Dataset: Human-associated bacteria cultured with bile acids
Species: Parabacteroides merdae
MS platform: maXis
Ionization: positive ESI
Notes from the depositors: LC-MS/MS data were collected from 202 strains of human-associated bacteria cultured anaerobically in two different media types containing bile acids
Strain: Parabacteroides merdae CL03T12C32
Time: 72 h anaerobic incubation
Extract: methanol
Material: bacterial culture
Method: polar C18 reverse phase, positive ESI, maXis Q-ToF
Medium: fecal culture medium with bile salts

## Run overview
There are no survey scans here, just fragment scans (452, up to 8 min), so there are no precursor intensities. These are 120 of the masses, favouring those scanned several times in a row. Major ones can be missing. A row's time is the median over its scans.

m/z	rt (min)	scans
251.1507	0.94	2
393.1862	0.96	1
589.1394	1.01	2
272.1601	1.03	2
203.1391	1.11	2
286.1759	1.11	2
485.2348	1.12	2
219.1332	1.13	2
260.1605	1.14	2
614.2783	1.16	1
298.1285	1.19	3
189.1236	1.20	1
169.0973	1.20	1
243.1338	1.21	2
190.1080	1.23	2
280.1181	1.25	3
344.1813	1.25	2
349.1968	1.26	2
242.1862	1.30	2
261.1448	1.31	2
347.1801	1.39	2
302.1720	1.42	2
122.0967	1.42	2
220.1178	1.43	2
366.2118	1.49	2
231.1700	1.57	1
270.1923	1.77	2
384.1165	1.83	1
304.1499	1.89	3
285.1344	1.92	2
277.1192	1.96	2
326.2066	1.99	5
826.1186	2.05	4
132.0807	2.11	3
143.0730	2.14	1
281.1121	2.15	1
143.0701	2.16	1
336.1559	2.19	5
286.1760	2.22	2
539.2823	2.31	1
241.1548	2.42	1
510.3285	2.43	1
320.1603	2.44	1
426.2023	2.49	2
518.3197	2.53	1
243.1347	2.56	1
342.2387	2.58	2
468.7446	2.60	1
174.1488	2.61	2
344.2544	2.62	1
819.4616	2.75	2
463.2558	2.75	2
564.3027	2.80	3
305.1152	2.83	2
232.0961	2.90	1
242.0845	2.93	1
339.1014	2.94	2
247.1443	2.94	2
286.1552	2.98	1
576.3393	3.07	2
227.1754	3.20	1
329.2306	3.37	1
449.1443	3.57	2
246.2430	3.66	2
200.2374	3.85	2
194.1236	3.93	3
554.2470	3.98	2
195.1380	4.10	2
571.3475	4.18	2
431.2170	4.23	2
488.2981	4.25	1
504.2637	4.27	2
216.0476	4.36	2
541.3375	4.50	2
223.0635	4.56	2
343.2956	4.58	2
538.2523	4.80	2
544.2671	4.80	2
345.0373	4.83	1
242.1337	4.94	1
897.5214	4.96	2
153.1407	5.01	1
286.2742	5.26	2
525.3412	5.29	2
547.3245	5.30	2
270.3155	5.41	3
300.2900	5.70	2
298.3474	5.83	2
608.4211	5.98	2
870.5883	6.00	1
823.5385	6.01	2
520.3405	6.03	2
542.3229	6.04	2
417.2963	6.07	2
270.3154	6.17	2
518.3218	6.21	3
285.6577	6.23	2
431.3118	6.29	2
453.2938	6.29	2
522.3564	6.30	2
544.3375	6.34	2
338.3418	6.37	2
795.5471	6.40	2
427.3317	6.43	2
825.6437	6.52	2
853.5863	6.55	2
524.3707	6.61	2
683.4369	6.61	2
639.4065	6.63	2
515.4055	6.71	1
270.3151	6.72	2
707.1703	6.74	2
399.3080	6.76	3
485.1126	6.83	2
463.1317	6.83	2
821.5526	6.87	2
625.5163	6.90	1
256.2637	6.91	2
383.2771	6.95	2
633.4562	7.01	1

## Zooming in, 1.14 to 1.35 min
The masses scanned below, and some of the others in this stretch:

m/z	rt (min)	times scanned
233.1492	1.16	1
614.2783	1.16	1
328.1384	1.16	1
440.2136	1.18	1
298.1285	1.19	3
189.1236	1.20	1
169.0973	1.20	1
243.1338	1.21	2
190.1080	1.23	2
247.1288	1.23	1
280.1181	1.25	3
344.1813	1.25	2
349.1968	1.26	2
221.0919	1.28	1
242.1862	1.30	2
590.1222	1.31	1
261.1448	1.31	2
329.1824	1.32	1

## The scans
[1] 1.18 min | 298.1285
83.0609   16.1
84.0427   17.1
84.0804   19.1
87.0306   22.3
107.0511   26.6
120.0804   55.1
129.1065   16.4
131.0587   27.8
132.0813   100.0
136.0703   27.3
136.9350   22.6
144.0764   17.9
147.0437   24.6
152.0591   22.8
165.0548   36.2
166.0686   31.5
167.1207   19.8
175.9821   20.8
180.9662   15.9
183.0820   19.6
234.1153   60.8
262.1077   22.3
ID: Ion formula probably C14H20NO6+.

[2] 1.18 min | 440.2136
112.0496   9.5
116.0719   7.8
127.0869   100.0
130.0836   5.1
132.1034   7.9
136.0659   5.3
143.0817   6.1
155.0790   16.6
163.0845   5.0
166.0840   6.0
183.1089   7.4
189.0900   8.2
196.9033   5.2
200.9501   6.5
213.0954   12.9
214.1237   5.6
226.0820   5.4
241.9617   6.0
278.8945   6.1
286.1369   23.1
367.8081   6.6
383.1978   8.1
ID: Ion formula probably C19H30N5O7+. (p = 0.55).
Peak assignments:
- 112.0496 C4H6N3O+
- 127.0869 C6H11N2O+
- 143.0817 C6H11N2O2+
- 183.1089 C4H15N4O4+
- 189.0900 C12H13O2+
- 214.1237 C14H16NO+
- 226.0820 C9H12N3O4+
- 286.1369 C7H20N5O7+ (loss of C12H10)

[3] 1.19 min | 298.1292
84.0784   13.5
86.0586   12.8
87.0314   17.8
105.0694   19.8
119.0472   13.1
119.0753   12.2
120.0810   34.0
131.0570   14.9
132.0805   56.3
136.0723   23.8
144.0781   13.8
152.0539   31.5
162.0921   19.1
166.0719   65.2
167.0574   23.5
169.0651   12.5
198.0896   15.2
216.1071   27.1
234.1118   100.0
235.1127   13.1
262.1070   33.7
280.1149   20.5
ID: Likely formula C14H19NO6 ([M+H]+, ion C14H20NO6+). (p = 0.85). Class: Carboxylic acids and derivatives. A better scan would help confirm this.
Peak assignments:
- 105.0694 C8H9+ (loss of C6H11NO6)
- 120.0810 C8H10N+ (loss of C6H10O6)
- 132.0805 C9H10N+ (loss of C5H10O6)
- 162.0921 C10H12NO+ (loss of C4H8O5)
- 166.0719 C5H12NO5+ (loss of C9H8O)
- 167.0574 C8H9NO3+•
- 169.0651 C12H9O+
- 198.0896 C10H14O4+•
- 234.1118 C13H16NO3+ (loss of CH2O2 + H2O)
- 262.1070 C14H16NO4+ (loss of 2 H2O)
Structure candidates for C14H19NO6 [M+H]+, most likely first:
- O=C(O)C(Cc1ccccc1)NCC(=O)C(O)C(O)CO 9%
- O=C(O)C(Cc1ccccc1)NCC1(O)OCC(O)C1O 7%
- O=CC(NC(Cc1ccccc1)C(=O)O)C(O)C(O)CO (in silico) 4%
- something else 80%

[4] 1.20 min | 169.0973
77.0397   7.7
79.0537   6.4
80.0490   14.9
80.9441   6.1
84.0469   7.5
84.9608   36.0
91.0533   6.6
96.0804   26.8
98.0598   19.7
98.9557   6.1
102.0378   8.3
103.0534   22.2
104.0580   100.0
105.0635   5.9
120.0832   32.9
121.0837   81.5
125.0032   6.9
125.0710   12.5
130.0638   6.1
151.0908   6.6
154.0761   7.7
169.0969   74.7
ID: Ion formula probably C8H13N2O2+. (p = 0.64).
Peak assignments:
- 79.0537 C6H7+ (loss of C2H6N2O2)
- 80.0490 C5H6N+ (loss of C3H7NO2)
- 91.0533 C7H7+ (loss of CH6N2O2)
- 96.0804 C6H10N+ (loss of C2H3NO2)
- 98.0598 C5H8NO+ (loss of C3H5NO)
- 125.0710 C6H9N2O+ (loss of C2H4O)
- 169.0969 C8H13N2O2+ (precursor)
Structure candidates for C8H12N2O2 [M+H]+, most likely first:
- Cyclo(-Ala-Pro), CC1N=C(O)C2CCCN2C1=O 41%
- something else 59%

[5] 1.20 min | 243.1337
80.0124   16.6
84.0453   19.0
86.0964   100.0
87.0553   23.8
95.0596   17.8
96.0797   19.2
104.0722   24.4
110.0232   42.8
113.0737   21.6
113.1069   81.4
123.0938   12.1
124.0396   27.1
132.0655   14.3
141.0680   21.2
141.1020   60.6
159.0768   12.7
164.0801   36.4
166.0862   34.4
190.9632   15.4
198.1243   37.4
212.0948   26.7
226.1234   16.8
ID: Likely formula C11H18N2O4 ([M+H]+, ion C11H19N2O4+). (p = 0.76). Class: Carboxylic acids and derivatives.
Peak assignments:
- 80.0124 C4H2NO+ (loss of C7H17NO3)
- 84.0453 C4H6NO+ (loss of C7H13NO3)
- 86.0964 C5H12N+ (loss of C6H7NO4)
- 87.0553 C3H7N2O+ (loss of C8H12O3)
- 95.0596 C5H7N2+ (loss of C6H12O4)
- 110.0232 C5H4NO2+ (loss of C6H15NO2)
- 113.1069 C6H13N2+ (loss of C5H6O4)
- 124.0396 C6H6NO2+ (loss of C5H13NO2)
- 132.0655 C5H10NO3+ (loss of C6H9NO)
- 141.1020 C7H13N2O+ (loss of C4H6O3)
- 159.0768 C6H11N2O3+ (loss of C5H8O)
- 166.0862 C9H12NO2+ (loss of C2H7NO2)

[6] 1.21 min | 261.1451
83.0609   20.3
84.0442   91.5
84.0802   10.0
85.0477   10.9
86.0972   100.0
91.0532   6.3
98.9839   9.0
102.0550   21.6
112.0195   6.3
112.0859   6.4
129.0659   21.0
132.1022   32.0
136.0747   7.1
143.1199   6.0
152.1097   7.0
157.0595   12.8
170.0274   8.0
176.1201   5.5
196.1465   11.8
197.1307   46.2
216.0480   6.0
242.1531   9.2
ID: Likely formula C11H20N2O5 ([M+H]+, ion C11H21N2O5+). (p = 0.94). Class: Carboxylic acids and derivatives.
Peak assignments:
- 83.0609 C4H7N2+ (loss of C7H14O5)
- 84.0442 C4H6NO+ (loss of C7H15NO4)
- 84.0802 C5H10N+ (loss of C6H11NO5)
- 86.0972 C5H12N+ (loss of C6H9NO5)
- 102.0550 C4H8NO2+ (loss of C7H13NO3)
- 129.0659 C5H9N2O2+ (loss of C6H12O3)
- 132.1022 C6H14NO2+ (loss of C5H7NO3)
Structure candidates for C11H20N2O5 [M+H]+, most likely first:
- Glu-Leu, CC(C)CC(NC(=O)C(N)CCC(=O)O)C(=O)O 50%
- glutamylisoleucine, CCC(C)C(NC(=O)C(N)CCC(=O)O)C(=O)O 4%
- something else 46%

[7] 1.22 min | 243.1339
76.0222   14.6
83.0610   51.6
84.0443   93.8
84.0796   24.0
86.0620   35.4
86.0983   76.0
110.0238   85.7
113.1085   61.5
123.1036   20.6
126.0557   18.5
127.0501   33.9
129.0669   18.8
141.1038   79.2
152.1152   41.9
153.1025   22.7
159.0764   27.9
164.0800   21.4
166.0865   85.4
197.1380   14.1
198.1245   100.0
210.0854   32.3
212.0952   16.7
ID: Ion formula probably C11H19N2O4+.

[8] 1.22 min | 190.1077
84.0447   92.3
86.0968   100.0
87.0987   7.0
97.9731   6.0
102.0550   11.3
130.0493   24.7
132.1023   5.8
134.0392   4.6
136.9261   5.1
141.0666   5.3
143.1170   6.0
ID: The ion is C8H16NO4+. (p = 0.98). Class: Carboxylic acids and derivatives. A better scan would help confirm this.
Peak assignments:
- 84.0447 C4H6NO+ (loss of C4H10O3)
- 86.0968 C5H12N+ (loss of C3H4O4)
- 102.0550 C4H8NO2+ (loss of C4H8O2)
- 130.0493 C5H8NO3+ (loss of C3H8O)
- 132.1023 C6H14NO2+ (loss of C2H2O2)

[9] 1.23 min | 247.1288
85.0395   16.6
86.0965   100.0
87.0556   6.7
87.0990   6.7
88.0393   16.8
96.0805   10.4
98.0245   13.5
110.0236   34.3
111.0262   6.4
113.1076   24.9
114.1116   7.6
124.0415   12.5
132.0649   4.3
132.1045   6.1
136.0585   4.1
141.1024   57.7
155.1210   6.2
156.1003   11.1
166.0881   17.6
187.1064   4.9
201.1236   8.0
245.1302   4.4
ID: [M+H]+ of C10H18N2O5; a weak lead is aspartylleucine, CC(C)CC(NC(=O)C(N)CC(=O)O)C(=O)O or something close to it. (p = 0.60). Class: Carboxylic acids and derivatives.
Peak assignments:
- 85.0395 C3H5N2O+ (loss of C7H14O4)
- 86.0965 C5H12N+ (loss of C5H7NO5)
- 87.0556 C3H7N2O+ (loss of C7H12O4)
- 88.0393 C3H6NO2+ (loss of C7H13NO3)
- 96.0805 C6H10N+ (loss of C4H9NO5)
- 98.0245 C4H4NO2+ (loss of C6H15NO3)
- 110.0236 C5H4NO2+
- 113.1076 C6H13N2+ (loss of C4H6O5)
- 132.0649 C5H10NO3+ (loss of C5H9NO2)
- 141.1024 C7H13N2O+ (loss of C3H6O4)
- 201.1236 C9H17N2O3+ (loss of CH2O2)

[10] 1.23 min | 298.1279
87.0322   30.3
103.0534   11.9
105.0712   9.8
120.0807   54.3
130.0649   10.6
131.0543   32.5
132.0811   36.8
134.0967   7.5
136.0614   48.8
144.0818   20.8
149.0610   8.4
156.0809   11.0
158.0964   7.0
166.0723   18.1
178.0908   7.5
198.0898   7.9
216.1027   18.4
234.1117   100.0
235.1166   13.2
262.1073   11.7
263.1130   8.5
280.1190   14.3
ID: Likely formula C14H19NO6 ([M+H]+, ion C14H20NO6+). (p = 0.86).
Peak assignments:
- 103.0534 C8H7+ (loss of C6H13NO6)
- 120.0807 C8H10N+ (loss of C6H10O6)
- 130.0649 C9H8N+ (loss of C5H12O6)
- 132.0811 C9H10N+ (loss of C5H10O6)
- 134.0967 C9H12N+ (loss of C5H8O6)
- 156.0809 C11H10N+
- 158.0964 C11H12N+ (loss of C3H8O6)
- 216.1027 C13H14NO2+
- 234.1117 C13H16NO3+ (loss of CH2O2 + H2O)
- 262.1073 C14H16NO4+ (loss of 2 H2O)
- 280.1190 C14H18NO5+ (loss of H2O)
Structure candidates for C14H19NO6 [M+H]+, most likely first:
- O=C(O)C(Cc1ccccc1)NCC1(O)OCC(O)C1O 38%
- O=CC(O)C(O)C(O)CNC(Cc1ccccc1)C(=O)O (in silico) 3%
- something else 59%

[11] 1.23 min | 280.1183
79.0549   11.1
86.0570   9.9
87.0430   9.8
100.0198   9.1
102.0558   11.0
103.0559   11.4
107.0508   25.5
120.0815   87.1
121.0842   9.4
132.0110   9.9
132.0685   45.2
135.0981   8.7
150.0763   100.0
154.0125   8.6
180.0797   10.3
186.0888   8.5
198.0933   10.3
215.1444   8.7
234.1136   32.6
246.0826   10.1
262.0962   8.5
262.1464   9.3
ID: Comes out with scan 3, and together they fit one molecule, C14H19NO6, as [M+H]+ there and [M+H-H2O]+ here. That would make the ion C14H18NO5+.
Peak assignments:
- 79.0549 C6H7+
- 102.0558 C4H8NO2+ (loss of C10H10O3)
- 120.0815 C8H10N+ (loss of C6H8O5)
- 150.0763 C5H12NO4+ (loss of C9H6O)
- 154.0125 C6H4NO4+ (loss of C8H14O)
- 180.0797 C13H10N+
- 234.1136 C13H16NO3+ (loss of CH2O2)
Structure candidates for C14H17NO5 [M+H]+, most likely first:
- 5-[[(1S)-1-carboxy-2-phenylethyl]amino]-5-oxopentanoic acid, O=C(O)CCCC(=O)NC(Cc1ccccc1)C(=O)O 35%
- 3-(1,4-dioxane-2-carbonylamino)-2-phenylpropanoic acid, O=C(NCC(C(=O)O)c1ccccc1)C1COCCO1 5%
- 2-(1,4-dioxane-2-carbonylamino)-2-phenylpropanoic acid, CC(NC(=O)C1COCCO1)(C(=O)O)c1ccccc1 4%
- something else 56%

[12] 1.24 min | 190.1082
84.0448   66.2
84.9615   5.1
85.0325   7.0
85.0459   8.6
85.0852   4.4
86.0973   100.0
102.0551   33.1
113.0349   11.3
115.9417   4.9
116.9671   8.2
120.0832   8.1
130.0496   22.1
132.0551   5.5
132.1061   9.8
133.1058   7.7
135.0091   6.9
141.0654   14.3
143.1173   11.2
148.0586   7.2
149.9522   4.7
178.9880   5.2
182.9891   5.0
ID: The ion is C8H16NO4+. (p = 0.98). Class: Carboxylic acids and derivatives. A better scan would help confirm this.
Peak assignments:
- 84.0448 C4H6NO+ (loss of C4H10O3)
- 86.0973 C5H12N+ (loss of C3H4O4)
- 102.0551 C4H8NO2+ (loss of C4H8O2)
- 130.0496 C5H8NO3+ (loss of C3H8O)

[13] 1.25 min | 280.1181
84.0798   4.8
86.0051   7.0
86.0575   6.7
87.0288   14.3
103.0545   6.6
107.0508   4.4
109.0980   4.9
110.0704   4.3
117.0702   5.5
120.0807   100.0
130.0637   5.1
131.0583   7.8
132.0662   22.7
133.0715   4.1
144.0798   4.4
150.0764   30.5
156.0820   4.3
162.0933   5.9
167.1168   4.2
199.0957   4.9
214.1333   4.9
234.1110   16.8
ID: Elutes with scan 3, and the two masses fit one molecule, C14H19NO6, as [M+H]+ there and [M+H-H2O]+ here. The ion is then C14H18NO5+.
Peak assignments:
- 103.0545 C8H7+ (loss of C6H11NO5)
- 117.0702 C9H9+ (loss of C5H9NO5)
- 120.0807 C8H10N+ (loss of C6H8O5)
- 132.0662 C5H10NO3+ (loss of C9H8O2)
- 144.0798 C10H10N+ (loss of C4H8O5)
- 150.0764 C5H12NO4+ (loss of C9H6O)
- 199.0957 C10H15O4+ (loss of C4H3NO)

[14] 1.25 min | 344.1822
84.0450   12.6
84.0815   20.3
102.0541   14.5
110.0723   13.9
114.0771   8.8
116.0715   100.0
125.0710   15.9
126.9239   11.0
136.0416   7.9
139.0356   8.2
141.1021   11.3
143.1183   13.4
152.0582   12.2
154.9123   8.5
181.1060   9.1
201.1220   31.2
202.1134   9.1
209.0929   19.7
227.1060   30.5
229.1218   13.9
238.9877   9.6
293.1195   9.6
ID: Likely formula C15H25N3O6 ([M+H]+, ion C15H26N3O6+). (p = 0.77).
Peak assignments:
- 84.0450 C4H6NO+
- 84.0815 C5H10N+
- 102.0541 C4H8NO2+
- 116.0715 C5H10NO2+
- 125.0710 C6H9N2O+
- 139.0356 C2H7N2O5+
- 141.1021 C7H13N2O+
- 143.1183 C7H15N2O+
- 152.0582 C7H8N2O2+•
- 209.0929 C10H13N2O3+ (loss of C5H13NO3)
- 227.1060 C13H13N3O+•
- 229.1218 C13H15N3O+•
Structure candidates for C15H25N3O6 [M+H]+, most likely first:
- Glu-Val-Pro, CC(C)C(NC(=O)C(N)CCC(=O)O)C(=O)N1CCCC1C(=O)O 12%
- Asp-Leu-Pro, CC(C)CC(NC(=O)C(N)CC(=O)O)C(=O)N1CCCC1C(=O)O 11%
- Asp-Ile-Pro, CCC(C)C(NC(=O)C(N)CC(=O)O)C(=O)N1CCCC1C(=O)O 11%
- something else 66%

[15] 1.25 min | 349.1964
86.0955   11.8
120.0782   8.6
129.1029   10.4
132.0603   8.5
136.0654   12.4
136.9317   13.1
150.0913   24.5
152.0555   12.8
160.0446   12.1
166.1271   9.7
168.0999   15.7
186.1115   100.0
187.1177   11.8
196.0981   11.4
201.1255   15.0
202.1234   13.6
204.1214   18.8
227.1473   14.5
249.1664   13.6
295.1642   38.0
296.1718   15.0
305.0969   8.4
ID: Likely formula C15H28N2O7 ([M+H]+, ion C15H29N2O7+). A better scan would help confirm this. (p = 0.79).
Peak assignments:
- 86.0955 C5H12N+
- 129.1029 C6H13N2O+
- 150.0913 C9H12NO+
- 152.0555 C4H10NO5+ (loss of C11H19NO2)
- 186.1115 C9H16NO3+ (loss of C6H13NO4)
- 202.1234 C13H16NO+
- 295.1642 C15H23N2O4+ (loss of 3 H2O)
- 296.1718 C12H26NO7+ (loss of C3H3N)

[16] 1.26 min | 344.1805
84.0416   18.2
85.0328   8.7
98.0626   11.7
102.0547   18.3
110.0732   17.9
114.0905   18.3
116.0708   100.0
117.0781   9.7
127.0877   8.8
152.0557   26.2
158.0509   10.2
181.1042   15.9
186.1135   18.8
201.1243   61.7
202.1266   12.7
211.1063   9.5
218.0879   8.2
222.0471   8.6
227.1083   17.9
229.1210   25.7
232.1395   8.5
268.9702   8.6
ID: [M+H]+ of C15H25N3O6; a weak lead is Glu-Val-Pro, CC(C)C(NC(=O)C(N)CCC(=O)O)C(=O)N1CCCC1C(=O)O or something close to it. A better scan would help confirm this. (p = 0.50).
Peak assignments:
- 102.0547 C4H8NO2+
- 114.0905 C6H12NO+
- 116.0708 C5H10NO2+
- 152.0557 C4H10NO5+ (loss of C11H16N2O)
- 186.1135 C9H16NO3+ (loss of C6H10N2O3)
- 201.1243 C9H17N2O3+ (loss of C6H9NO3)
- 229.1210 C13H15N3O+•
Structure candidates for C15H25N3O6 [M+H]+, most likely first:
- Glu-Val-Pro, CC(C)C(NC(=O)C(N)CCC(=O)O)C(=O)N1CCCC1C(=O)O 38%
- Val-Glu-Pro, CC(C)C(N)C(=O)NC(CCC(=O)O)C(=O)N1CCCC1C(=O)O 3%
- something else 59%

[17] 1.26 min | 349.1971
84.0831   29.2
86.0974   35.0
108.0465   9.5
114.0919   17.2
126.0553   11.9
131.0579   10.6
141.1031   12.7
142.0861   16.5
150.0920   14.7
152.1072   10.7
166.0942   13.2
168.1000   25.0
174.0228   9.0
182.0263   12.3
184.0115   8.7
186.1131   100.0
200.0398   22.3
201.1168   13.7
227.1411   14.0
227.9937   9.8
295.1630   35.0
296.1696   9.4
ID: Likely formula C15H28N2O7 ([M+H]+, ion C15H29N2O7+). A better scan would help confirm this. (p = 0.79).
Peak assignments:
- 86.0974 C5H12N+
- 114.0919 C6H12NO+
- 126.0553 C6H8NO2+
- 141.1031 C7H13N2O+
- 142.0861 C7H12NO2+
- 150.0920 C9H12NO+
- 152.1072 C9H14NO+ (loss of C6H15NO6)
- 186.1131 C9H16NO3+ (loss of C6H13NO4)
- 296.1696 C12H26NO7+ (loss of C3H3N)

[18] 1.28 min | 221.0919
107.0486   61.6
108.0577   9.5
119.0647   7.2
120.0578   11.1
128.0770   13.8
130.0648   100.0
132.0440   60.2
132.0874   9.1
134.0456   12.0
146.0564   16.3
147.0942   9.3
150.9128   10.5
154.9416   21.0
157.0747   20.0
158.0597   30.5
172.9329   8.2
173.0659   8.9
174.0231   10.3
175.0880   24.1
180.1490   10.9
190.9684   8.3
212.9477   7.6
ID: Likely formula C11H12N2O3 ([M+H]+, ion C11H13N2O3+). (p = 0.79).
Peak assignments:
- 107.0486 C7H7O+ (loss of C4H6N2O2)
- 120.0578 C8H8O+•
- 130.0648 C9H8N+ (loss of C2H5NO3)
- 132.0440 C8H6NO+ (loss of C3H7NO2)
- 158.0597 C10H8NO+ (loss of CH5NO2)
Structure candidates for C11H12N2O3 [M+H]+, most likely first:
- 2-hydroxy-tryptophan, NC(Cc1c(O)[nH]c2ccccc12)C(=O)O 14%
- something else 86%

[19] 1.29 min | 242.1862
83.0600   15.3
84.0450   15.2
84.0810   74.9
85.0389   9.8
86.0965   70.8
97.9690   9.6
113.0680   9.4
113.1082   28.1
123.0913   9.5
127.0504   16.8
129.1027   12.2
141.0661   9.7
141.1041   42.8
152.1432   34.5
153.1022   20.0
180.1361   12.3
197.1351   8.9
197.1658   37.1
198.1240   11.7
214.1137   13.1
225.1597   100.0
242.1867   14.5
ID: The ion is C12H24N3O2+. (p = 0.98).
Peak assignments:
- 83.0600 C4H7N2+ (loss of C8H17NO2)
- 84.0450 C4H6NO+ (loss of C8H18N2O)
- 84.0810 C5H10N+ (loss of C7H14N2O2)
- 85.0389 C3H5N2O+ (loss of C9H19NO)
- 86.0965 C5H12N+ (loss of C7H12N2O2)
- 113.1082 C6H13N2+ (loss of C6H11NO2)
- 123.0913 C7H11N2+ (loss of C5H13NO2)
- 127.0504 C5H7N2O2+ (loss of C7H17N)
- 129.1027 C6H13N2O+ (loss of C6H11NO)
- 141.0661 C6H9N2O2+ (loss of C6H15N)
- 152.1432 C10H18N+ (loss of C2H6N2O2)
- 153.1022 C8H13N2O+ (loss of C4H11NO)
- 197.1658 C11H21N2O+ (loss of CH3NO)
- 198.1240 C9H16N3O2+ (loss of C3H8)
- 225.1597 C12H21N2O2+ (loss of NH3)
- 242.1867 C12H24N3O2+ (precursor)
Structure candidates for C12H23N3O2 [M+H]+, most likely first:
- 3-(4-aminobutyl)-6-(2-methylpropyl)piperazine-2,5-dione, CC(C)CC1NC(=O)C(CCCCN)NC1=O 34%
- 3-(4-aminobutyl)-6-[(2S)-butan-2-yl]piperazine-2,5-dione, CCC(C)C1NC(=O)C(CCCCN)NC1=O (in silico) 12%
- something else 54%

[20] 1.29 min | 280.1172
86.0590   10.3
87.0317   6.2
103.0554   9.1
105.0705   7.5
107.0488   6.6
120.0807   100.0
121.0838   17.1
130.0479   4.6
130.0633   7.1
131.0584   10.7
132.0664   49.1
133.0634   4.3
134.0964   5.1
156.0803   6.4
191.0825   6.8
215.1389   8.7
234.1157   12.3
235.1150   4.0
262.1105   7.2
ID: Appears at about the same time as scan 3, and the two masses fit one molecule, C14H19NO6, as [M+H]+ there and [M+H-H2O]+ here. The ion is then C14H18NO5+.
Peak assignments:
- 86.0590 C4H8NO+ (loss of C10H10O4)
- 105.0705 C8H9+ (loss of C6H9NO5)
- 107.0488 C7H7O+ (loss of C7H11NO4)
- 120.0807 C8H10N+ (loss of C6H8O5)
- 132.0664 C5H10NO3+ (loss of C9H8O2)
- 134.0964 C9H12N+ (loss of C5H6O5)
- 156.0803 C11H10N+ (loss of C3H8O5)

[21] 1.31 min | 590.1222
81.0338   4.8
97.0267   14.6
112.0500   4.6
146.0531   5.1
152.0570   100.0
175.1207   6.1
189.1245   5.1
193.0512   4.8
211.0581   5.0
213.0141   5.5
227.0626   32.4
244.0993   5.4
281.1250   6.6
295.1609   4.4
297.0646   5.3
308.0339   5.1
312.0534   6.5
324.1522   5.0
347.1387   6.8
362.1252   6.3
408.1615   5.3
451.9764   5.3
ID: Ion formula probably C19H25N7O13P+. (p = 0.69).
Peak assignments:
- 81.0338 C5H5O+
- 112.0500 C4H6N3O+
- 152.0570 C5H6N5O+
- 189.1245 C8H17N2O3+
- 408.1615 C16H22N7O6+ (loss of C3H3O7P)
Structure candidates for C19H24N7O13P [M+H]+, most likely first:
- Nc1nc2c(ncn2C2OC(CO)C(OP(=O)(O)OCC3OC(n4ccc(=O)[nH]c4=O)C(O)C3O)C2O)c(=O)[nH]1 19%
- N=c1nc(O)c2ncn(C3OC(COP(=O)(O)OC4C(O)C(CO)OC4n4ccc(O)nc4=O)C(O)C3O)c2[nH]1 9%
- Nc1nc2c(ncn2C2OC(COP(=O)(O)OC3C(CO)OC(n4ccc(=O)[nH]c4=O)C3O)C(O)C2O)c(=O)[nH]1 8%
- Nc1nc2c(ncn2C2OC(COP(=O)(O)OCC3OC(n4ccc(=O)[nH]c4=O)C(O)C3O)C(O)C2O)c(=O)[nH]1 6%
- something else 58%

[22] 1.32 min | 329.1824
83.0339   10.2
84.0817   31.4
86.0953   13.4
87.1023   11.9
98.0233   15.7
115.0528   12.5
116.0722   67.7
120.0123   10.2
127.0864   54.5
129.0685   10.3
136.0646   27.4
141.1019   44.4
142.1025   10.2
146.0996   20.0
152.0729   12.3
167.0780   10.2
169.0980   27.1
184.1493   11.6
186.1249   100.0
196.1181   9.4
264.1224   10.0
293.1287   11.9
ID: Ion formula probably C14H25N4O5+. (p = 0.76).
Peak assignments:
- 84.0817 C5H10N+
- 98.0233 C4H4NO2+
- 127.0864 C6H11N2O+
- 141.1019 C7H13N2O+ (loss of C7H12N2O4)
- 169.0980 C8H13N2O2+ (loss of C6H12N2O3)
- 196.1181 C7H18NO5+ (loss of C7H7N3)
Structure candidates for C14H24N4O5 [M+H]+, most likely first:
- Asn-Val-Pro, CC(C)C(NC(=O)C(N)CC(N)=O)C(=O)N1CCCC1C(=O)O 32%
- Val-Asn-Pro, CC(C)C(N)C(=O)NC(CC(N)=O)C(=O)N1CCCC1C(=O)O 5%
- CCCC(NC(=O)C(N)CC(N)=O)C(=O)N1CCCC1C(=O)O (in silico) 3%
- something else 60%

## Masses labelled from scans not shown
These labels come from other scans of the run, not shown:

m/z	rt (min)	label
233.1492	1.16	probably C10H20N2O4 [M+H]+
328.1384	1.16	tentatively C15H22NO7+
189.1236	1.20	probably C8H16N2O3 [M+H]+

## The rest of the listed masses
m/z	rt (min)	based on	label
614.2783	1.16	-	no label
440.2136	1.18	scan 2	tentatively C19H30N5O7+
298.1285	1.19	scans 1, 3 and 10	probably C14H19NO6 [M+H]+
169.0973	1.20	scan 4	tentatively C8H13N2O2+
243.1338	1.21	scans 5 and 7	probably C11H18N2O4 [M+H]+
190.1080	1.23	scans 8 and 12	probably C8H16NO4+
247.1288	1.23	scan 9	tentatively aspartylleucine or an isomer, C10H18N2O5 [M+H]+
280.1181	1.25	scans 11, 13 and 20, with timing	probably [M+H-H2O]+ of the molecule that gives 298.1285 (C14H19NO6)
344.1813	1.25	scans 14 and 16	tentatively Glu-Val-Pro or an isomer, C15H25N3O6 [M+H]+
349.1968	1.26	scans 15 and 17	probably C15H28N2O7 [M+H]+
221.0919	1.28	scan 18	probably C11H12N2O3 [M+H]+
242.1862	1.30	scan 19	C12H24N3O2+
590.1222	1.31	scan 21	tentatively C19H25N7O13P+
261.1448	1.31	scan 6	probably C11H20N2O5 [M+H]+
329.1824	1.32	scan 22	tentatively C14H25N4O5+

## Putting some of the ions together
- At 1.19 min, 2 masses probably come from one molecule, C14H19NO6: 298.1285 [M+H]+ and 280.1181 [M+H-H2O]+.